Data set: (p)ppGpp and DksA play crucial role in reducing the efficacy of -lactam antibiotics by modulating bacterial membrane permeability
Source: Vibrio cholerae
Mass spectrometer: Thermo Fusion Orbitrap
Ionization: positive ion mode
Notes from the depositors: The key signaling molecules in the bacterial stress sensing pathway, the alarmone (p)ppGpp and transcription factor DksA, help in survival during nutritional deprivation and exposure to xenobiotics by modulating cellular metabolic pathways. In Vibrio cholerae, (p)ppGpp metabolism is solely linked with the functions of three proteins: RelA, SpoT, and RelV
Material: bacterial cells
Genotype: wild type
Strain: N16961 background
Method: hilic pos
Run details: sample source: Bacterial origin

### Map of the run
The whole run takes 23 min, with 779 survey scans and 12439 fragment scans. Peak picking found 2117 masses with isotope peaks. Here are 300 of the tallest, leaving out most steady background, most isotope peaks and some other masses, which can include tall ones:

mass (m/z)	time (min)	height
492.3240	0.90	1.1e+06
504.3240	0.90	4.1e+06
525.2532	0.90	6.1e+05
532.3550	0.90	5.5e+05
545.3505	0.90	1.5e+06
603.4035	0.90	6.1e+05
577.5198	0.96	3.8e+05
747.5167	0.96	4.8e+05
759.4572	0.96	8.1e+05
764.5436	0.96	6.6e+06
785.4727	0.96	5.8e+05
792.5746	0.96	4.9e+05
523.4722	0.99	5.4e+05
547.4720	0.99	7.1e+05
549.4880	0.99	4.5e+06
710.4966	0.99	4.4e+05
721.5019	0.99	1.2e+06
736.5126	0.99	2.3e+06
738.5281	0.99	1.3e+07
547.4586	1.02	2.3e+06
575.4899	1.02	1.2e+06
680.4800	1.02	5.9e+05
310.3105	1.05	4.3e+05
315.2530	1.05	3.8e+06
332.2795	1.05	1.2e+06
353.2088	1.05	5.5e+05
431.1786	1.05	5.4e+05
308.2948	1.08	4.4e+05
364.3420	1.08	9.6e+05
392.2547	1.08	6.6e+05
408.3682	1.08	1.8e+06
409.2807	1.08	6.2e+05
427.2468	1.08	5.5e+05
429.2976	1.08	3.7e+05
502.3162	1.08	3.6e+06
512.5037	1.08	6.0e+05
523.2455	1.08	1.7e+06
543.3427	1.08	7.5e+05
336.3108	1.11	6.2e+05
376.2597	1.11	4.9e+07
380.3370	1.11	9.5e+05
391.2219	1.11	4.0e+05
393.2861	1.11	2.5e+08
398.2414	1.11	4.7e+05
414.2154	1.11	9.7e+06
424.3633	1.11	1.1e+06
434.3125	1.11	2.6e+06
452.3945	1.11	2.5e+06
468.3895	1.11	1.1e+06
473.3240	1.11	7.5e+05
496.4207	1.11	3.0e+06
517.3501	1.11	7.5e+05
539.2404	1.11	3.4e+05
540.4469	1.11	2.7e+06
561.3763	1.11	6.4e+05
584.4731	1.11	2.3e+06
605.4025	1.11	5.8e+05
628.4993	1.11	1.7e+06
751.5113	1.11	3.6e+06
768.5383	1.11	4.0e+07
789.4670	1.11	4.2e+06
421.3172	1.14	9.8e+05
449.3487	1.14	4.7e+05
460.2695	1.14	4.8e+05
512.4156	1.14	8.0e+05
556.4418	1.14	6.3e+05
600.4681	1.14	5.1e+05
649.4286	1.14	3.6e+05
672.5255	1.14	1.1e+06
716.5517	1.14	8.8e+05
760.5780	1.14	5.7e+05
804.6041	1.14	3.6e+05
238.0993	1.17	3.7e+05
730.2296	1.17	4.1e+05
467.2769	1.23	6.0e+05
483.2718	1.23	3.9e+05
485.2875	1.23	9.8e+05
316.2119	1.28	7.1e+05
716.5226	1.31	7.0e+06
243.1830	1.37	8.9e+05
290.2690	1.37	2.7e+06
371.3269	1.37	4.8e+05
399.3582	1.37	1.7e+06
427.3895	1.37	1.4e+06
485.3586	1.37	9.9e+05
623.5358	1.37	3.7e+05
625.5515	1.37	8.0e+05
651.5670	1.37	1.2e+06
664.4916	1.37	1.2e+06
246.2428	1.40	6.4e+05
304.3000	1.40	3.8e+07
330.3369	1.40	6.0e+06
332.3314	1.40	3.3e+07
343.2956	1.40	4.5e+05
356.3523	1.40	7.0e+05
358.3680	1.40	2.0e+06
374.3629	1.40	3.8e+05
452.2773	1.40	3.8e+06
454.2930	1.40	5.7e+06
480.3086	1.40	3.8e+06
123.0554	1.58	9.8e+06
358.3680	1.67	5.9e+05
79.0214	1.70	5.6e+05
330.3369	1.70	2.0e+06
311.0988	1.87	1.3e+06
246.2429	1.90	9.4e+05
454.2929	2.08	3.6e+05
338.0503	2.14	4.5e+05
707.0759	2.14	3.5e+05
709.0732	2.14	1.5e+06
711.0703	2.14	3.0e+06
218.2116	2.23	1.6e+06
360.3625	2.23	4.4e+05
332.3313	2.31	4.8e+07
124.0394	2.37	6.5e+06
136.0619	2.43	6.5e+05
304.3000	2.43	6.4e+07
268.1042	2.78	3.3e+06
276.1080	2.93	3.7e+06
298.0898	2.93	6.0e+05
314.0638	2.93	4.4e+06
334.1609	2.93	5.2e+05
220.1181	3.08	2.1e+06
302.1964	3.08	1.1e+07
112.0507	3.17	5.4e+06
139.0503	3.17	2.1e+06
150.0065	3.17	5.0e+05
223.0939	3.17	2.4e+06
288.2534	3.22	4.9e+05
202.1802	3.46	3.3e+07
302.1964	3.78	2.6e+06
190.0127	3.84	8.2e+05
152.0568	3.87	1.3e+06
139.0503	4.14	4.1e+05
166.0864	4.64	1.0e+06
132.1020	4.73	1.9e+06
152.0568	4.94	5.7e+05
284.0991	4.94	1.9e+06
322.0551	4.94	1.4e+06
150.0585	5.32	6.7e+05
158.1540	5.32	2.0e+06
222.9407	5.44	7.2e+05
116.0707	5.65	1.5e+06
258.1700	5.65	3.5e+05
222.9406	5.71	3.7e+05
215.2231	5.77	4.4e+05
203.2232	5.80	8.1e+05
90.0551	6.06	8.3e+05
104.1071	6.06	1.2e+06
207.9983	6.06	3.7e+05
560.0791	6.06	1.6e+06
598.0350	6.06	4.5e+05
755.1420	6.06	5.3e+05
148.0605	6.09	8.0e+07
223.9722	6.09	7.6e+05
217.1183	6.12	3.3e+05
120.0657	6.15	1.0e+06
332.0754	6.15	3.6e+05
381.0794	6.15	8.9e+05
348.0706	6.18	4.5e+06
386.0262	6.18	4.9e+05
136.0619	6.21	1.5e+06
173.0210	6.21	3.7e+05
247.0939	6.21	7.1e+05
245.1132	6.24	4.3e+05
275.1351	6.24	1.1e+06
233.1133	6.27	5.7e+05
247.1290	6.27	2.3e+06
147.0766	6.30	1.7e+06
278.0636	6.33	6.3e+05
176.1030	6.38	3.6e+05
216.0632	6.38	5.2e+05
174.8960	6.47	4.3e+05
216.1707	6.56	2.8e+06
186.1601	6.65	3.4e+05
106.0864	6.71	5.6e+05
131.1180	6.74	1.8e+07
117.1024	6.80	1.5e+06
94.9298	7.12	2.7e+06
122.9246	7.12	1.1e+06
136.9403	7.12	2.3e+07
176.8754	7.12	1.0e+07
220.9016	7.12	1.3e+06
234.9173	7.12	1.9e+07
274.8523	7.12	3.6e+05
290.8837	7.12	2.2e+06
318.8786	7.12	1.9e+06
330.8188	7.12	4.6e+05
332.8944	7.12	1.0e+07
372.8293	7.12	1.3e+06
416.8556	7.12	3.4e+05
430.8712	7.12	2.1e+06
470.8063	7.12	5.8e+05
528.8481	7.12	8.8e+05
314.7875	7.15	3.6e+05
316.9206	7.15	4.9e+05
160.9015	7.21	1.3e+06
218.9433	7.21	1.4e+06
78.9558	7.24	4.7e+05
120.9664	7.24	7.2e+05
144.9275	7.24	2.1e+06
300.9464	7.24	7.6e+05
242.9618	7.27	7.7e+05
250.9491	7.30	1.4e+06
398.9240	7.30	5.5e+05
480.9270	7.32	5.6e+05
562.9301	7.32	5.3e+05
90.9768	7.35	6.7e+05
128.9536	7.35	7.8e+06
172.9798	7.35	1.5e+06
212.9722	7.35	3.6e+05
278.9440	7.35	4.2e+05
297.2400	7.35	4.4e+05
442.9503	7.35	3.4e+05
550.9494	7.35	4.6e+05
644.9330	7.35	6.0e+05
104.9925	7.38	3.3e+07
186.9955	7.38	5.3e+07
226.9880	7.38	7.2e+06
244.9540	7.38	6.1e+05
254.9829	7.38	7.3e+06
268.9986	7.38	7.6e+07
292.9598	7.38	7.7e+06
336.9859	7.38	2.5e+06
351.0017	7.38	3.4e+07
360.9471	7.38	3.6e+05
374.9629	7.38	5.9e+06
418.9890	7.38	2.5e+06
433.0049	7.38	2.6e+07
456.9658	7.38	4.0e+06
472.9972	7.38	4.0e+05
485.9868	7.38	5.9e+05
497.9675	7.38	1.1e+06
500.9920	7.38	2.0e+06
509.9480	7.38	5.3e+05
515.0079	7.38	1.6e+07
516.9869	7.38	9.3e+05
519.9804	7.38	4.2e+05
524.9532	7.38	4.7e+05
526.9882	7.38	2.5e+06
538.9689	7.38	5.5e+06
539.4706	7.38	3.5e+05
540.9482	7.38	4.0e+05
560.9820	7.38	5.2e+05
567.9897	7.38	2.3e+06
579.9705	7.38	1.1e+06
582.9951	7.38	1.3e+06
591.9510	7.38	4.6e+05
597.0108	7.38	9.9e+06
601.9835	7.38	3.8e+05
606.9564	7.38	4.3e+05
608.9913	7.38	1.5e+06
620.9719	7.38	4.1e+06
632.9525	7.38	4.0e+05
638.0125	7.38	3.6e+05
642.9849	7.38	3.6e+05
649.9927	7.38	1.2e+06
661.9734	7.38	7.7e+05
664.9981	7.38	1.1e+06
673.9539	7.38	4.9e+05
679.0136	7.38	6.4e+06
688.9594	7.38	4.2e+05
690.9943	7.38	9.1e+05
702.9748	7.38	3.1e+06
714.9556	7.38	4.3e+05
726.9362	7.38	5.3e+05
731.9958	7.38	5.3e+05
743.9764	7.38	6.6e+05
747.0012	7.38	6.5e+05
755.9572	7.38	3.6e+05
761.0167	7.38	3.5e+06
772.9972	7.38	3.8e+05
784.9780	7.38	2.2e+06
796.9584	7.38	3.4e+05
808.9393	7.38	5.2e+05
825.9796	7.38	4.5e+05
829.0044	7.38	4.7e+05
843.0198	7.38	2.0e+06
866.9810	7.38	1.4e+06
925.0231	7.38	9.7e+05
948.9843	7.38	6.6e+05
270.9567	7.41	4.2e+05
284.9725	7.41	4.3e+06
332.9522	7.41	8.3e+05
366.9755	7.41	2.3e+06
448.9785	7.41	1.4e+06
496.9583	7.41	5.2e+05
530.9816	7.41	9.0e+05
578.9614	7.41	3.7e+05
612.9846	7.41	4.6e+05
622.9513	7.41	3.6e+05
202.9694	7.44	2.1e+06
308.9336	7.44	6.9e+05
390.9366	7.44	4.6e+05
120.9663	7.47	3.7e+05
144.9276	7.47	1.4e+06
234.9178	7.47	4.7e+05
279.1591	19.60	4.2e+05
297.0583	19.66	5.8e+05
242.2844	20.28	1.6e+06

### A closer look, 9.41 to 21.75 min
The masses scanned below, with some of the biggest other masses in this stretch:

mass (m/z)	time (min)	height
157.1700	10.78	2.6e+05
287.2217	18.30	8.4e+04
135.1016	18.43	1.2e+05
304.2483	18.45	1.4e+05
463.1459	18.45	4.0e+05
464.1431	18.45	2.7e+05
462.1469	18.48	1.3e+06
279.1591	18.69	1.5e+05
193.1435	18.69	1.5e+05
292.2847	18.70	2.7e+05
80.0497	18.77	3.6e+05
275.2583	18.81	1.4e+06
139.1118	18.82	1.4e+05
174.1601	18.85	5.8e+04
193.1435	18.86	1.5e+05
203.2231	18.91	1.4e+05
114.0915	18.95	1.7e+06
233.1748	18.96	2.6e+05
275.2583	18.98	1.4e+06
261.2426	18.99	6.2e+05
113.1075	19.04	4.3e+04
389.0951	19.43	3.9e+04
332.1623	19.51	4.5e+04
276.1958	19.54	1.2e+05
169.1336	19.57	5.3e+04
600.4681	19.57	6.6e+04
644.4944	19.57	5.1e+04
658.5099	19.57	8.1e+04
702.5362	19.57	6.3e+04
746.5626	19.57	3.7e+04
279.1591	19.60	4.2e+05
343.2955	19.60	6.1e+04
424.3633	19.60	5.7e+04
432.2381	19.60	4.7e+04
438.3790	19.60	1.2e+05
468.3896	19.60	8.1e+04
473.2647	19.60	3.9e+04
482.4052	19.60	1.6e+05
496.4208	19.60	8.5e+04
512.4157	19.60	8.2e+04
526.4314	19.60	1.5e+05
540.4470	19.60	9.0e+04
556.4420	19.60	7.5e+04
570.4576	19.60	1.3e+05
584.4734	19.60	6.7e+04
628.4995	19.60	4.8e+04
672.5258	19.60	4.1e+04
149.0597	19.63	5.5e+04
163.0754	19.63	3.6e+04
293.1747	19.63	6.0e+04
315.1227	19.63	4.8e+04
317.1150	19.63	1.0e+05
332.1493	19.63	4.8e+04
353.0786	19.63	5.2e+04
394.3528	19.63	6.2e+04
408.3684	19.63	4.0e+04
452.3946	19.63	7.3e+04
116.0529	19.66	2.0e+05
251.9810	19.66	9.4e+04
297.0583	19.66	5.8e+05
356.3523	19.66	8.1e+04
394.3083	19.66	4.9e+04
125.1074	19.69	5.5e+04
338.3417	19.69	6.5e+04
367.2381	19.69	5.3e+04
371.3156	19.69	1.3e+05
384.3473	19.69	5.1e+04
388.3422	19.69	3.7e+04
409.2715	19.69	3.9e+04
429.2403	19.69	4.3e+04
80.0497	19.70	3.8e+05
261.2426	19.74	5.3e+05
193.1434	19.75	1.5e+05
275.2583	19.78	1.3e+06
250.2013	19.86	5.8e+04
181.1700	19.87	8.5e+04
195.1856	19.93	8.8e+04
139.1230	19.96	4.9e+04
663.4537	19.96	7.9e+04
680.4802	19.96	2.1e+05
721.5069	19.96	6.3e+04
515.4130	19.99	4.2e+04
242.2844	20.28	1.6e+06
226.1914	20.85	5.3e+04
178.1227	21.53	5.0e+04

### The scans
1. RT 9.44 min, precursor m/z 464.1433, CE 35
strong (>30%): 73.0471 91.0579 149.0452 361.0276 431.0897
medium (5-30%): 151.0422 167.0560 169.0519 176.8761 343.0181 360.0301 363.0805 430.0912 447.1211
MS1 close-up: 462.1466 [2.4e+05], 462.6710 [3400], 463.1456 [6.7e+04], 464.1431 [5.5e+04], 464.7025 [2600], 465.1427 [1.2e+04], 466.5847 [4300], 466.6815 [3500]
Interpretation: Low-mass fragments fit 169.0519 C9H5N4+, 149.0452 C5H9O5+.

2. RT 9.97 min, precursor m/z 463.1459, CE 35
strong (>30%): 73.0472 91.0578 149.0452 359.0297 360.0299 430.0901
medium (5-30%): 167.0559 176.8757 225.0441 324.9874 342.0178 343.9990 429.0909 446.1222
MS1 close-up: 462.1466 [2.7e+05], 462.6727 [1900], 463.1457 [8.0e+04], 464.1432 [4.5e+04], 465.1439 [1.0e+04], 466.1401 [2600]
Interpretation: Likely siloxane background ion. Confidence 0.95.

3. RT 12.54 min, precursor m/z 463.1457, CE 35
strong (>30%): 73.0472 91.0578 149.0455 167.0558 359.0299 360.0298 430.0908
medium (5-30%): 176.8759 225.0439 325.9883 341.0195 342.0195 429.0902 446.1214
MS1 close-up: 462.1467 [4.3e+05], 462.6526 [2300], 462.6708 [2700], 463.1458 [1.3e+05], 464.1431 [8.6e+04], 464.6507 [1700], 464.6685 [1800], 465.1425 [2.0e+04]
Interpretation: Likely siloxane background ion. Confidence 0.95.

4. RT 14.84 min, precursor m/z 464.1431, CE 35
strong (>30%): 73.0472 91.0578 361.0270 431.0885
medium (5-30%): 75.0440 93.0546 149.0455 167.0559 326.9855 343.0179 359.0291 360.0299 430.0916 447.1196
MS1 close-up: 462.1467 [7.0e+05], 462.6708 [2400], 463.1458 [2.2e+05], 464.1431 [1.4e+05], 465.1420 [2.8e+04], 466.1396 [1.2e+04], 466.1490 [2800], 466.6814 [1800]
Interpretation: Low-mass fragments fit 149.0455 C5H9O5+, 93.0546 C3H9O3+, 75.0440 C3H7O2+.

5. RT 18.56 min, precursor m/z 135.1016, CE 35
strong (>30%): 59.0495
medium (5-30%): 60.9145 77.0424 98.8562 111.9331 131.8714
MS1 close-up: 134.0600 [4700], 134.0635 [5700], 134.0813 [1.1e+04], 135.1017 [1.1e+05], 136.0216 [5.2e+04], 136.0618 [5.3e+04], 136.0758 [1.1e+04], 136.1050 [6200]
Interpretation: Ion C6H15O3+, likely [M+H]+ of C6H14O3; structure open. Confidence 0.90.
Annotated peaks: 59.0495 C3H7O+ (loss of C3H8O2)
Chance of each structure for C6H14O3 [M+H]+: 1,2,6-Hexanetriol, OCCCCC(O)CO (0.43); Diglyme, COCCOCCOC (0.11); poly(propylene glycol) macromolecule, CC(O)COC(C)CO (0.05); other (0.41)

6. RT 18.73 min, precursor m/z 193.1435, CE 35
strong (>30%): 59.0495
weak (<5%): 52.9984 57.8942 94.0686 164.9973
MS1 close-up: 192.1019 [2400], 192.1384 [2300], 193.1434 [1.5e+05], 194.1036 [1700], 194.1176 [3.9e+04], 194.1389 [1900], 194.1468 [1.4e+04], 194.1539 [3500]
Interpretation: Ion formula C9H21O4+; adduct and structure open. Confidence 0.97.
Annotated peaks: 59.0495 C3H7O+

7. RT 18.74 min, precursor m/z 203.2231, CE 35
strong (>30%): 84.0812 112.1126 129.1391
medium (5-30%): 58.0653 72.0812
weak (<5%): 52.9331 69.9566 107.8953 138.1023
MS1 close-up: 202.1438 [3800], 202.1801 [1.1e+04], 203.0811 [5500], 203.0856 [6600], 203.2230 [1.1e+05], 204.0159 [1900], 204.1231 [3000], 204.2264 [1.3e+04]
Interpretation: [M+H]+, C10H26N4, NCCCNCCCCNCCCN, Spermine [level 2] Regioisomers cannot be ruled out by MS2.
Annotated peaks: 129.1391 C7H17N2+ from *CCCCNCCCN; 84.0812 C5H10N+; 72.0812 C4H10N+; 58.0653 C3H8N+

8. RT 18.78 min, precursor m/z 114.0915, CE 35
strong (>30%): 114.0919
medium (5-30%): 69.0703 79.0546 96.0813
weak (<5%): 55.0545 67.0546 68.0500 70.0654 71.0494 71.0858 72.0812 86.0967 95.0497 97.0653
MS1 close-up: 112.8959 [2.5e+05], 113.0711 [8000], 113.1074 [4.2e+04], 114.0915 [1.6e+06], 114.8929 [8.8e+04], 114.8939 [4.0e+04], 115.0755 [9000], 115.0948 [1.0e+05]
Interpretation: Ion formula C6H12NO+; adduct and structure open. Confidence 1.00.
Annotated peaks: 114.0919 C6H12NO+ precursor; 97.0653 C6H9O+ (loss of NH3); 96.0813 C6H10N+ (loss of H2O); 86.0967 C5H12N+ (loss of CO); 79.0546 C6H7+ (loss of H2O + NH3); 72.0812 C4H10N+ (loss of C2H2O); 71.0858 C5H11+ (loss of HNCO); 71.0494 C4H7O+ (loss of C2H5N); 70.0654 C4H8N+ (loss of C2H4O); 69.0703 C5H9+ (loss of CH3NO); 68.0500 C4H6N+ (loss of C2H6O); 67.0546 C5H7+ (loss of CH5NO); 55.0545 C4H7+ (loss of C2H5NO)

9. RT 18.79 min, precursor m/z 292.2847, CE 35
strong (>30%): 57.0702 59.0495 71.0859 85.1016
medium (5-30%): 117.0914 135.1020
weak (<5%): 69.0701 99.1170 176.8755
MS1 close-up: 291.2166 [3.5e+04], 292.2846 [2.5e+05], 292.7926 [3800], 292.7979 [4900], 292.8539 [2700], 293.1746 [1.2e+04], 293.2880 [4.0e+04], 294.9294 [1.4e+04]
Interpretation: Ion C16H38NO3+, likely [M+NH4]+ of C16H34O3; structure open. Confidence 0.95.
Annotated peaks: 135.1020 C6H15O3+; 117.0914 C6H13O2+; 85.1016 C6H13+; 71.0859 C5H11+; 59.0495 C3H7O+; 57.0702 C4H9+

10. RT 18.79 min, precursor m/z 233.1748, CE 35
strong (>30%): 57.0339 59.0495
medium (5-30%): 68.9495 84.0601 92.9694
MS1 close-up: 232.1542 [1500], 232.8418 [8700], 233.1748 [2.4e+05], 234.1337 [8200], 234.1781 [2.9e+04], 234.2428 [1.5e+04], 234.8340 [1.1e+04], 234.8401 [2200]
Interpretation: Ion formula C12H25O4+; adduct and structure open. Confidence 0.97.
Annotated peaks: 59.0495 C3H7O+; 57.0339 C3H5O+
Chance of each structure: CC=COCC(C)OCC(C)OCC(C)O as [M+H]+ (0.05); Tetrapropylene glycol, CC(O)COC(C)COC(C)COC(C)CO as [M+H-H2O]+ (0.05); CC=COC(C)COCC(C)OCC(C)O as [M+H]+ (in silico) (0.04); 3-[3-(3-prop-2-enoxypropoxy)propoxy]propan-1-ol, C=CCOCCCOCCCOCCCO as [M+H]+ (0.04); other (0.82)

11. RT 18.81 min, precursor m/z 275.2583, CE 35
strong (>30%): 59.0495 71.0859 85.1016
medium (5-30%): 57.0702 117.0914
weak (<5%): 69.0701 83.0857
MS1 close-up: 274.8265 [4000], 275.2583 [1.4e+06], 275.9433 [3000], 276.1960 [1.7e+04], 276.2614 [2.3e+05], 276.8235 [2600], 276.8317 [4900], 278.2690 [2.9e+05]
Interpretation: Ion C16H35O3+, likely [M+H]+ of C16H34O3; structure open. Confidence 0.99.
Annotated peaks: 117.0914 C6H13O2+; 85.1016 C6H13+; 71.0859 C5H11+; 69.0701 C5H9+; 59.0495 C3H7O+; 57.0702 C4H9+
Chance of each structure for C16H34O3 [M+H]+: 1-(1-decoxypropan-2-yloxy)propan-2-ol, CCCCCCCCCCOCC(C)OCC(C)O (0.11); CC(C)CCCC(C)CCOCC(C)OCC(C)O (in silico) (0.08); other (0.81)

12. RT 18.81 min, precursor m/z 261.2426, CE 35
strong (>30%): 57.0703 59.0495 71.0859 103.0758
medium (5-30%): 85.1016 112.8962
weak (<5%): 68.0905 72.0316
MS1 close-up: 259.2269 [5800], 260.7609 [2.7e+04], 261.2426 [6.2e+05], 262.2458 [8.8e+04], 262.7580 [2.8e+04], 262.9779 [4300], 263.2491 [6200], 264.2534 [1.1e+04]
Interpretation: Ion C15H33O3+, likely [M+H]+ of C15H32O3; structure open. Confidence 0.97.
Annotated peaks: 103.0758 C5H11O2+; 85.1016 C6H13+; 71.0859 C5H11+; 59.0495 C3H7O+; 57.0703 C4H9+
Chance of each structure for C15H32O3 [M+H]+: 1-[2-(2-methoxyethoxy)ethoxy]decane, CCCCCCCCCCOCCOCCOC (0.45); other (0.55)

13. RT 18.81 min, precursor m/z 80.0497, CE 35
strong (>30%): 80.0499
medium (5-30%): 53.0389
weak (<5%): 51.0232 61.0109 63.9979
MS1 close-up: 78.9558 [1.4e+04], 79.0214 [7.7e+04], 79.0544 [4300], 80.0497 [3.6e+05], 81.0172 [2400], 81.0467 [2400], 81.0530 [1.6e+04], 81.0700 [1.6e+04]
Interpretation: Ion formula C5H6N+; adduct and structure open. May be an in-source fragment. Confidence 1.00.
Annotated peaks: 80.0499 C5H6N+ precursor; 53.0389 C4H5+ (loss of HCN); 51.0232 C4H3+ (loss of CH3N)

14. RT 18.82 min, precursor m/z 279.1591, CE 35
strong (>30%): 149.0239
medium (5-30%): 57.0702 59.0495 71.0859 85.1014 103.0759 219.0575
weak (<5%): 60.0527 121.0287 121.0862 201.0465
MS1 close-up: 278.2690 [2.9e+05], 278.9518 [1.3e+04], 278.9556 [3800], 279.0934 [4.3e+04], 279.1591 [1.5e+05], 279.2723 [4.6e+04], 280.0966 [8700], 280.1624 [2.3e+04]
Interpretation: Level 4: C16H22O4 | [M+H]+.
Annotated peaks: 149.0239 C8H5O3+; 121.0862 C5H13O3+; 121.0287 C7H5O2+; 103.0759 C5H11O2+; 85.1014 C6H13+; 71.0859 C5H11+; 59.0495 C3H7O+; 57.0702 C4H9+

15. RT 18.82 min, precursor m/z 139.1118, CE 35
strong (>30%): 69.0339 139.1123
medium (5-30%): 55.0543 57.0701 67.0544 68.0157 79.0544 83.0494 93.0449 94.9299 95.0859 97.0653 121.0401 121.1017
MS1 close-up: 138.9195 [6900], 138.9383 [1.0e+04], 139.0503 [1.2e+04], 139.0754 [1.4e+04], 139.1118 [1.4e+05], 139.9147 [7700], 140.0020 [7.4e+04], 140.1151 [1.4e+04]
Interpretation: Formula C9H14O, ion [M+H]+. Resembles Isophorone (C1C(C)=CC(=O)CC1(C)C) but not peak for peak; possibly an isomer.
Annotated peaks: 139.1123 C9H15O+ precursor; 121.1017 C9H13+ (loss of H2O); 97.0653 C6H9O+ (loss of C3H6); 95.0859 C7H11+ (loss of C2H4O); 83.0494 C5H7O+ (loss of C4H8); 79.0544 C6H7+ (loss of C3H8O); 69.0339 C4H5O+ (loss of C5H10); 67.0544 C5H7+ (loss of C4H8O); 55.0543 C4H7+ (loss of C5H8O)

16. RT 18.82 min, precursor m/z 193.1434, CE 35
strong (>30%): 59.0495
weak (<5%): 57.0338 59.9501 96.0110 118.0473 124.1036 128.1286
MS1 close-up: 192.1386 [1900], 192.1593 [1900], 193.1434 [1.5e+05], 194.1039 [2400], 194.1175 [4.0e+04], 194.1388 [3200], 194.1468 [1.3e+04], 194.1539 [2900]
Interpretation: Ion formula C9H21O4+; adduct and structure open. Confidence 0.92.
Annotated peaks: 59.0495 C3H7O+; 57.0338 C3H5O+
Chance of each structure for C9H20O4 [M+H]+: 2-[2-(2-hydroxypropoxy)propoxy]propan-1-ol, CC(O)COC(C)COC(C)CO (0.20); 3-[3-(3-hydroxypropoxy)propoxy]propan-1-ol, OCCCOCCCOCCCO (0.12); CC(CO)OCCCOCCCO (in silico) (0.04); other (0.64)

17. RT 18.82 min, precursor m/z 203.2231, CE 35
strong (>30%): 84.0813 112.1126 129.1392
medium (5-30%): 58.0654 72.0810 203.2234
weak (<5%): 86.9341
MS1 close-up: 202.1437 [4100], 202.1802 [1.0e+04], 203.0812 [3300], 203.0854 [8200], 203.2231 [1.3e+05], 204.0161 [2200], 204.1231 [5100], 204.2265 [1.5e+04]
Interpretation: Neutral formula C10H26N4 ([M+H]+); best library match Spermine, SMILES C(CN)CNCCCCNCCCN.
Annotated peaks: 203.2234 C10H27N4+ precursor; 129.1392 C7H17N2+ from *CCCCNCCCN; 84.0813 C5H10N+; 72.0810 C4H10N+; 58.0654 C3H8N+

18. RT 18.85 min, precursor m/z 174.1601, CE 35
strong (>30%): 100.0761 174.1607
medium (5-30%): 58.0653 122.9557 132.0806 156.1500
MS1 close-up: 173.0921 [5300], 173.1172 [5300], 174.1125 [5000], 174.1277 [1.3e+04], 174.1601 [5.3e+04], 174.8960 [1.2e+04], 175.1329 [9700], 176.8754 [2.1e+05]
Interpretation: Ion C8H20N3O+, likely [M+H]+ of C8H19N3O; structure open. Confidence 0.95.
Annotated peaks: 174.1607 C8H20N3O+ precursor; 156.1500 C8H18N3+ (loss of H2O); 100.0761 C5H10NO+ (loss of C3H10N2); 58.0653 C3H8N+
Chance of each structure for C8H19N3O [M+H]+: N-[3-(3-aminopropylamino)propyl]acetamide, CC(=O)NCCCNCCCN (0.15); other (0.85)

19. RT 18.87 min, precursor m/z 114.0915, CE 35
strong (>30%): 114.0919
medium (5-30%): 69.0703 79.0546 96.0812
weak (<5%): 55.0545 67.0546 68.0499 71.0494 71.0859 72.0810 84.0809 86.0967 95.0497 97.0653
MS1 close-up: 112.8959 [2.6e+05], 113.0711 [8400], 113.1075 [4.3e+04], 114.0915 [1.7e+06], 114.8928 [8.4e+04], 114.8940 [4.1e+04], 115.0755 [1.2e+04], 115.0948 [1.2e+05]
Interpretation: Ion formula C6H12NO+; adduct and structure open. Confidence 1.00.
Annotated peaks: 114.0919 C6H12NO+ precursor; 97.0653 C6H9O+ (loss of NH3); 96.0812 C6H10N+ (loss of H2O); 86.0967 C5H12N+ (loss of CO); 84.0809 C5H10N+ (loss of CH2O); 79.0546 C6H7+ (loss of H2O + NH3); 72.0810 C4H10N+ (loss of C2H2O); 71.0859 C5H11+ (loss of HNCO); 71.0494 C4H7O+ (loss of C2H5N); 69.0703 C5H9+ (loss of CH3NO); 68.0499 C4H6N+ (loss of C2H6O); 67.0546 C5H7+ (loss of CH5NO); 55.0545 C4H7+ (loss of C2H5NO)

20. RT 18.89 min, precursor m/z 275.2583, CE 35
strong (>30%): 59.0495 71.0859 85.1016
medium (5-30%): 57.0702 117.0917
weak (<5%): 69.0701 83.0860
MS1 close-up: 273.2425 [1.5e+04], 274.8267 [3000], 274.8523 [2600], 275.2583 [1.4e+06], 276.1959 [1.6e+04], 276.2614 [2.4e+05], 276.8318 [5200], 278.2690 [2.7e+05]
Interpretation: Ion C16H35O3+, likely [M+H]+ of C16H34O3; structure open. Confidence 0.99.
Annotated peaks: 117.0917 C6H13O2+; 85.1016 C6H13+; 71.0859 C5H11+; 69.0701 C5H9+; 59.0495 C3H7O+; 57.0702 C4H9+
Chance of each structure for C16H34O3 [M+H]+: 1-(1-decoxypropan-2-yloxy)propan-2-ol, CCCCCCCCCCOCC(C)OCC(C)O (0.11); CC(C)CCCC(C)CCOCC(C)OCC(C)O (in silico) (0.08); other (0.81)

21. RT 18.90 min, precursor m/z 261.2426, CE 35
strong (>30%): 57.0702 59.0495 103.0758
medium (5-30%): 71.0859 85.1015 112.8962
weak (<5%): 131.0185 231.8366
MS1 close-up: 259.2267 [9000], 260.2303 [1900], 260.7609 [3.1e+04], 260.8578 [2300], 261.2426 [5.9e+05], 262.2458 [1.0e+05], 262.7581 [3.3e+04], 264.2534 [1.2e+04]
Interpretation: Ion C15H33O3+, likely [M+H]+ of C15H32O3; structure open. Confidence 0.97. Class: Organooxygen compounds.
Annotated peaks: 103.0758 C5H11O2+; 85.1015 C6H13+; 71.0859 C5H11+; 59.0495 C3H7O+; 57.0702 C4H9+
Chance of each structure for C15H32O3 [M+H]+: 1-[2-(2-methoxyethoxy)ethoxy]decane, CCCCCCCCCCOCCOCCOC (0.45); other (0.55)

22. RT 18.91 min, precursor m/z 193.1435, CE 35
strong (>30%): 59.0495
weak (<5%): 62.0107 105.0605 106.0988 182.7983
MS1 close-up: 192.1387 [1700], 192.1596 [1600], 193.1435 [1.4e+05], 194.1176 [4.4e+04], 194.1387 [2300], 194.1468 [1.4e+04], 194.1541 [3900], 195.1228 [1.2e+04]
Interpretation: Ion formula C9H21O4+; adduct and structure open. Confidence 0.97.
Annotated peaks: 59.0495 C3H7O+

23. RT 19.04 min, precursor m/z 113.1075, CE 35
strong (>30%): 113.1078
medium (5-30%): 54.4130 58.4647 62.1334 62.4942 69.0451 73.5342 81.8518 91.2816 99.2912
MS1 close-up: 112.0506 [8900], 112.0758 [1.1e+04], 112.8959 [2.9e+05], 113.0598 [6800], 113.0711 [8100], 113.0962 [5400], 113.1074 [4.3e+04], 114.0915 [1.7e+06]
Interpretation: Ion formula C6H13N2+; adduct and structure open. A better scan would help confirm this. The spectrum may be mixed.

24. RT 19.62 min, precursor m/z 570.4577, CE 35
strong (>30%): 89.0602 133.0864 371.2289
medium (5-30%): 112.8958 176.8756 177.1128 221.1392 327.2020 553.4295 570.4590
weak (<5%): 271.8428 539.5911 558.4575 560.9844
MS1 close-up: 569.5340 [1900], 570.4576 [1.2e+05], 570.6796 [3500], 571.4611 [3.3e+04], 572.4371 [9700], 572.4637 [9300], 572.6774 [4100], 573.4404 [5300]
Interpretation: Ion C29H64NO9+, likely [M+NH4]+ of C29H60O9; structure open. Confidence 0.93.
Annotated peaks: 570.4590 C29H64NO9+ precursor; 371.2289 C16H35O9+; 327.2020 C14H31O8+; 221.1392 C10H21O5+; 177.1128 C8H17O4+; 133.0864 C6H13O3+; 89.0602 C4H9O2+
Chance of each structure for C29H60O9 [M+NH4]+: CCCCCCCCCCCC(C)OCCOCCOCCOCCOCCOCCOCCOCCO (0.26); CCCCCCCCCCCCCOCCOCCOCCOCCOCCOCCOCCOCCO (0.14); CCCCCCCCCCC(CC)OCCOCCOCCOCCOCCOCCOCCOCCO (in silico) (0.04); CCCCCCC(CCCCCC)OCCOCCOCCOCCOCCOCCOCCOCCO (in silico) (0.03); other (0.53)

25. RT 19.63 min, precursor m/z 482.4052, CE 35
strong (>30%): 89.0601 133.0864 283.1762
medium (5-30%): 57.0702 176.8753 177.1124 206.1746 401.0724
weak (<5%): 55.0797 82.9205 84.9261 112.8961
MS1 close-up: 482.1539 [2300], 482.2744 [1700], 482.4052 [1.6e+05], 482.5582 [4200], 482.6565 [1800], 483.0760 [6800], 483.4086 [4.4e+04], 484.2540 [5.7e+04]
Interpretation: Ion C25H56NO7+, likely [M+NH4]+ of C25H52O7; structure open. Confidence 0.92. Class: Organooxygen compounds.
Annotated peaks: 283.1762 C12H27O7+; 57.0702 C4H9+
Chance of each structure for C25H52O7 [M+NH4]+: CCCCCCCCCCCCCOCCOCCOCCOCCOCCOCCO (0.28); CCCCCCCCCCCC(C)OCCOCCOCCOCCOCCOCCO (in silico) (0.06); other (0.66)

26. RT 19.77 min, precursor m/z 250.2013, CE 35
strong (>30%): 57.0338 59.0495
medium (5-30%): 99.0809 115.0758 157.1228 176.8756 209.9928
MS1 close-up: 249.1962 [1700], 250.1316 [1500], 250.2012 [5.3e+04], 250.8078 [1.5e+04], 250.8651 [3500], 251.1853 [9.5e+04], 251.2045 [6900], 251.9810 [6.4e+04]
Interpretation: Tentative composition C12H28NO4+. Confidence 0.67.
Annotated peaks: 157.1228 C9H17O2+; 115.0758 C6H11O2+; 99.0809 C6H11O+; 59.0495 C3H7O+; 57.0338 C3H5O+

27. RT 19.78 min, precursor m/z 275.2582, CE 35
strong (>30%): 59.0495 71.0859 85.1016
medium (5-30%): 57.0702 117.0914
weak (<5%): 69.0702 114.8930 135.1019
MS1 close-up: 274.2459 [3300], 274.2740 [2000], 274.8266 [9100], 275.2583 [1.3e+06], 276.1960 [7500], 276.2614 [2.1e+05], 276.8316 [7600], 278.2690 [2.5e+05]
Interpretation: Ion C16H35O3+, likely [M+H]+ of C16H34O3; structure open. Confidence 0.99.
Annotated peaks: 135.1019 C6H15O3+; 117.0914 C6H13O2+; 85.1016 C6H13+; 71.0859 C5H11+; 69.0702 C5H9+; 59.0495 C3H7O+; 57.0702 C4H9+
Chance of each structure for C16H34O3 [M+H]+: 1-(1-decoxypropan-2-yloxy)propan-2-ol, CCCCCCCCCCOCC(C)OCC(C)O (0.11); CC(C)CCCC(C)CCOCC(C)OCC(C)O (in silico) (0.08); other (0.81)

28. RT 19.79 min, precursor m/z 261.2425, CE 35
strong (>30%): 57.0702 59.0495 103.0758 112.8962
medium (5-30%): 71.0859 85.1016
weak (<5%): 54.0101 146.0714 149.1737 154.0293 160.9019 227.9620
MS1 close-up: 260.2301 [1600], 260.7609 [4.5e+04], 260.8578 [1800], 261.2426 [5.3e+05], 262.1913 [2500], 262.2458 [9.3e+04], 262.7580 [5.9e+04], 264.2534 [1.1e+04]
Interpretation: Ion C15H33O3+, likely [M+H]+ of C15H32O3; structure open. Confidence 0.97.
Annotated peaks: 103.0758 C5H11O2+; 85.1016 C6H13+; 71.0859 C5H11+; 59.0495 C3H7O+; 57.0702 C4H9+
Chance of each structure for C15H32O3 [M+H]+: 1-[2-(2-methoxyethoxy)ethoxy]decane, CCCCCCCCCCOCCOCCOC (0.45); other (0.55)

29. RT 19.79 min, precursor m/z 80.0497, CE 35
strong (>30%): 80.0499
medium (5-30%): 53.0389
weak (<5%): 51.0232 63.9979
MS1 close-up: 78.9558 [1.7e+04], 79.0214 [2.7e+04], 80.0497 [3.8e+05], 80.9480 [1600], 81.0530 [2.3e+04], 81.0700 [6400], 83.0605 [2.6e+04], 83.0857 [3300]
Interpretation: Ion formula C5H6N+; adduct and structure open. Confidence 1.00.
Annotated peaks: 80.0499 C5H6N+ precursor; 53.0389 C4H5+ (loss of HCN); 51.0232 C4H3+ (loss of CH3N)

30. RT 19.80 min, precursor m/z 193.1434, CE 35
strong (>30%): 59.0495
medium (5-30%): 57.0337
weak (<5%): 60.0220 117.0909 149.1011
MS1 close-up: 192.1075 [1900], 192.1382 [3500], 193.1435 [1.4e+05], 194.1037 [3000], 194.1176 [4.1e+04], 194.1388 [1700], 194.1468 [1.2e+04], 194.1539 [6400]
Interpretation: Ion C9H21O4+, likely [M+H]+ of C9H20O4; structure open. Confidence 0.98.
Annotated peaks: 117.0909 C6H13O2+ (loss of C3H8O2); 59.0495 C3H7O+; 57.0337 C3H5O+
Chance of each structure for C9H20O4 [M+H]+: 2-[2-(2-hydroxypropoxy)propoxy]propan-1-ol, CC(O)COC(C)COC(C)CO (0.15); 3-[3-(3-hydroxypropoxy)propoxy]propan-1-ol, OCCCOCCCOCCCO (0.10); 1-[2-(2-hydroxypropoxy)propoxy]propan-2-ol, CC(O)COCC(C)OCC(C)O (0.03); other (0.72)

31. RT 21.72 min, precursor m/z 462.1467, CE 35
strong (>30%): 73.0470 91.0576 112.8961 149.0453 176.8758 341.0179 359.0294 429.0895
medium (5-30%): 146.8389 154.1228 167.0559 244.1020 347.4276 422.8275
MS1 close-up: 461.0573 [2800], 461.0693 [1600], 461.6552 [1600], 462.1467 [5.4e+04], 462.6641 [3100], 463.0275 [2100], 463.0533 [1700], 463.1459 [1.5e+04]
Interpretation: Likely siloxane background ion. Confidence 0.95.

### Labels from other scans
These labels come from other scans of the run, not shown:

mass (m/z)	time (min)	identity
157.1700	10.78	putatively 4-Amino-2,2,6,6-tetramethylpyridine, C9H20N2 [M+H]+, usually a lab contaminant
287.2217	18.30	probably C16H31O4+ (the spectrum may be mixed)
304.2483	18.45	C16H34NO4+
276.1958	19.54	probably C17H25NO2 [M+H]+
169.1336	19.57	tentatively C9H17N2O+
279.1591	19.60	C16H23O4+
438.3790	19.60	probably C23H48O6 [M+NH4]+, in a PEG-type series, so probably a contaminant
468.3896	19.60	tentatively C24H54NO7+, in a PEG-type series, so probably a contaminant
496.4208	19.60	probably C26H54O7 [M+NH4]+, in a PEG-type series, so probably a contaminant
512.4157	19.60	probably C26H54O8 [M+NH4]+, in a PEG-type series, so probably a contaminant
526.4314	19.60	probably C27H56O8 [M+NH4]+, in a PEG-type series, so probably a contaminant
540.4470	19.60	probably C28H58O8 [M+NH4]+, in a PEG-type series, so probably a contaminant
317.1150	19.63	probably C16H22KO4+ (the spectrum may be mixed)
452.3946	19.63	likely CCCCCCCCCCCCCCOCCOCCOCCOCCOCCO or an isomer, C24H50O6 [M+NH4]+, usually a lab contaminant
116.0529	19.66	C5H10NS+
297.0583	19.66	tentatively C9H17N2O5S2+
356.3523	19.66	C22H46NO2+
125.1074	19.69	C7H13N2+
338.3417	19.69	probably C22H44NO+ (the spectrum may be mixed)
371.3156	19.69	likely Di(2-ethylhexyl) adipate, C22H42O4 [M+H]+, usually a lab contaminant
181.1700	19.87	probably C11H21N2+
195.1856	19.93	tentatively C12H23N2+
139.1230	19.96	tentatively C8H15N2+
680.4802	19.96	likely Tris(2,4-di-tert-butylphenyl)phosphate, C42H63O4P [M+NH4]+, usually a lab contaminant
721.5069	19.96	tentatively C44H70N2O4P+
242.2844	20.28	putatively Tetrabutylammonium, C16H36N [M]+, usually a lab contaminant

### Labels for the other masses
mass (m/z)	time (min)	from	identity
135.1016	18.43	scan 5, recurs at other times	probably C6H14O3 [M+H]+ (perhaps background, or a peak's tail)
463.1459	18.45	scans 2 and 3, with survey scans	probably an isotope peak of 462.1469
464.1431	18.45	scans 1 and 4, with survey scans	probably an isotope peak of 462.1469
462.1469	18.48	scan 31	probably a siloxane background ion
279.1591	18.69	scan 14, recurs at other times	probably C16H22O4 [M+H]+ (perhaps background, or a peak's tail)
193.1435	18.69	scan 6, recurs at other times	C9H21O4+ (perhaps background, or a peak's tail)
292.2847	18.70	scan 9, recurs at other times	probably C16H34O3 [M+NH4]+ (perhaps background, or a peak's tail)
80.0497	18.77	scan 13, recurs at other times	C5H6N+ (perhaps background, or a peak's tail)
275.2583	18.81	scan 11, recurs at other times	probably C16H34O3 [M+H]+ (perhaps background, or a peak's tail)
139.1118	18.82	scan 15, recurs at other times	tentatively Isophorone or an isomer, C9H14O [M+H]+ (perhaps background, or a peak's tail)
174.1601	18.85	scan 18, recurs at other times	probably C8H19N3O [M+H]+ (perhaps background, or a peak's tail)
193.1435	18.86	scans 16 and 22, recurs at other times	C9H21O4+ (perhaps background, or a peak's tail)
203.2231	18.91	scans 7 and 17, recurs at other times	putatively Spermine, C10H26N4 [M+H]+ (perhaps background, or a peak's tail)
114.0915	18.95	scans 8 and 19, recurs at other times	C6H12NO+ (perhaps background, or a peak's tail)
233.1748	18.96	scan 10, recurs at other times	C12H25O4+ (perhaps background, or a peak's tail)
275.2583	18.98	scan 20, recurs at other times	probably C16H34O3 [M+H]+ (perhaps background, or a peak's tail)
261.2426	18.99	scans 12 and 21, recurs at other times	probably C15H32O3 [M+H]+ (perhaps background, or a peak's tail)
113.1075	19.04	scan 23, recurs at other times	probably C6H13N2+ (the spectrum may be mixed) (perhaps background, or a peak's tail)
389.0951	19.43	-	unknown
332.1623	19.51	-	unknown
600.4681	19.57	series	probably a PEG-type polymer or detergent, one of a series 44.026 Da apart in neutral mass
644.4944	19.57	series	probably a PEG-type polymer or detergent, one of a series 44.026 Da apart in neutral mass
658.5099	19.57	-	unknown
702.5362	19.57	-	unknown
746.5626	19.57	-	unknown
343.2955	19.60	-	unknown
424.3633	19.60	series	probably a PEG-type polymer or detergent, one of a series 44.026 Da apart in neutral mass
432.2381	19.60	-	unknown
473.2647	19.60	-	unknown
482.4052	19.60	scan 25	probably C25H52O7 [M+NH4]+, in a PEG-type series, so probably a contaminant
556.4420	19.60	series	probably a PEG-type polymer or detergent, one of a series 44.026 Da apart in neutral mass
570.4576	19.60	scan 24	probably C29H60O9 [M+NH4]+, in a PEG-type series, so probably a contaminant
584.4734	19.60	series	probably a PEG-type polymer or detergent, one of a series 44.026 Da apart in neutral mass
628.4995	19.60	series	probably a PEG-type polymer or detergent, one of a series 44.026 Da apart in neutral mass
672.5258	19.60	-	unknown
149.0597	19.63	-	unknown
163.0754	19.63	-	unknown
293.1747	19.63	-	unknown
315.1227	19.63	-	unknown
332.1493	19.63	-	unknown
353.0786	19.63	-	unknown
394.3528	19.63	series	probably a PEG-type polymer or detergent, one of a series 44.026 Da apart in neutral mass
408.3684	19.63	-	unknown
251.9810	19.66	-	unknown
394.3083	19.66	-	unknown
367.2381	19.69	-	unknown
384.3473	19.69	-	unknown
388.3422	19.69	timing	probably [M+NH4]+ of the molecule that gives 371.3156 (likely Di(2-ethylhexyl) adipate), usually a lab contaminant
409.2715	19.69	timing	probably [M+K]+ of the molecule that gives 371.3156 (likely Di(2-ethylhexyl) adipate), usually a lab contaminant
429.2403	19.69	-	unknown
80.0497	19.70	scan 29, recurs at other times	C5H6N+ (perhaps background, or a peak's tail)
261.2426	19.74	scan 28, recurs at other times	probably C15H32O3 [M+H]+ (perhaps background, or a peak's tail)
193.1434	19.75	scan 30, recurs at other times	probably C9H20O4 [M+H]+ (perhaps background, or a peak's tail)
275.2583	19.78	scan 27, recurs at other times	probably C16H34O3 [M+H]+ (perhaps background, or a peak's tail)
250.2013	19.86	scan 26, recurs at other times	tentatively C12H28NO4+ (perhaps background, or a peak's tail)
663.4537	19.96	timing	probably [M+H]+ of the molecule that gives 680.4802 (likely Tris(2,4-di-tert-butylphenyl)phosphate), usually a lab contaminant
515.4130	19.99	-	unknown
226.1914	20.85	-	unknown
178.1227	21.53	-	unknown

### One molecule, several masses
- At 19.69 min, 3 masses probably come from one molecule, likely Di(2-ethylhexyl) adipate (C22H42O4), usually a lab contaminant: 371.3156 [M+H]+, 388.3422 [M+NH4]+ and 409.2715 [M+K]+.
- At 19.96 min, 2 masses probably come from one molecule, likely Tris(2,4-di-tert-butylphenyl)phosphate (C42H63O4P), usually a lab contaminant: 680.4802 [M+NH4]+ and 663.4537 [M+H]+.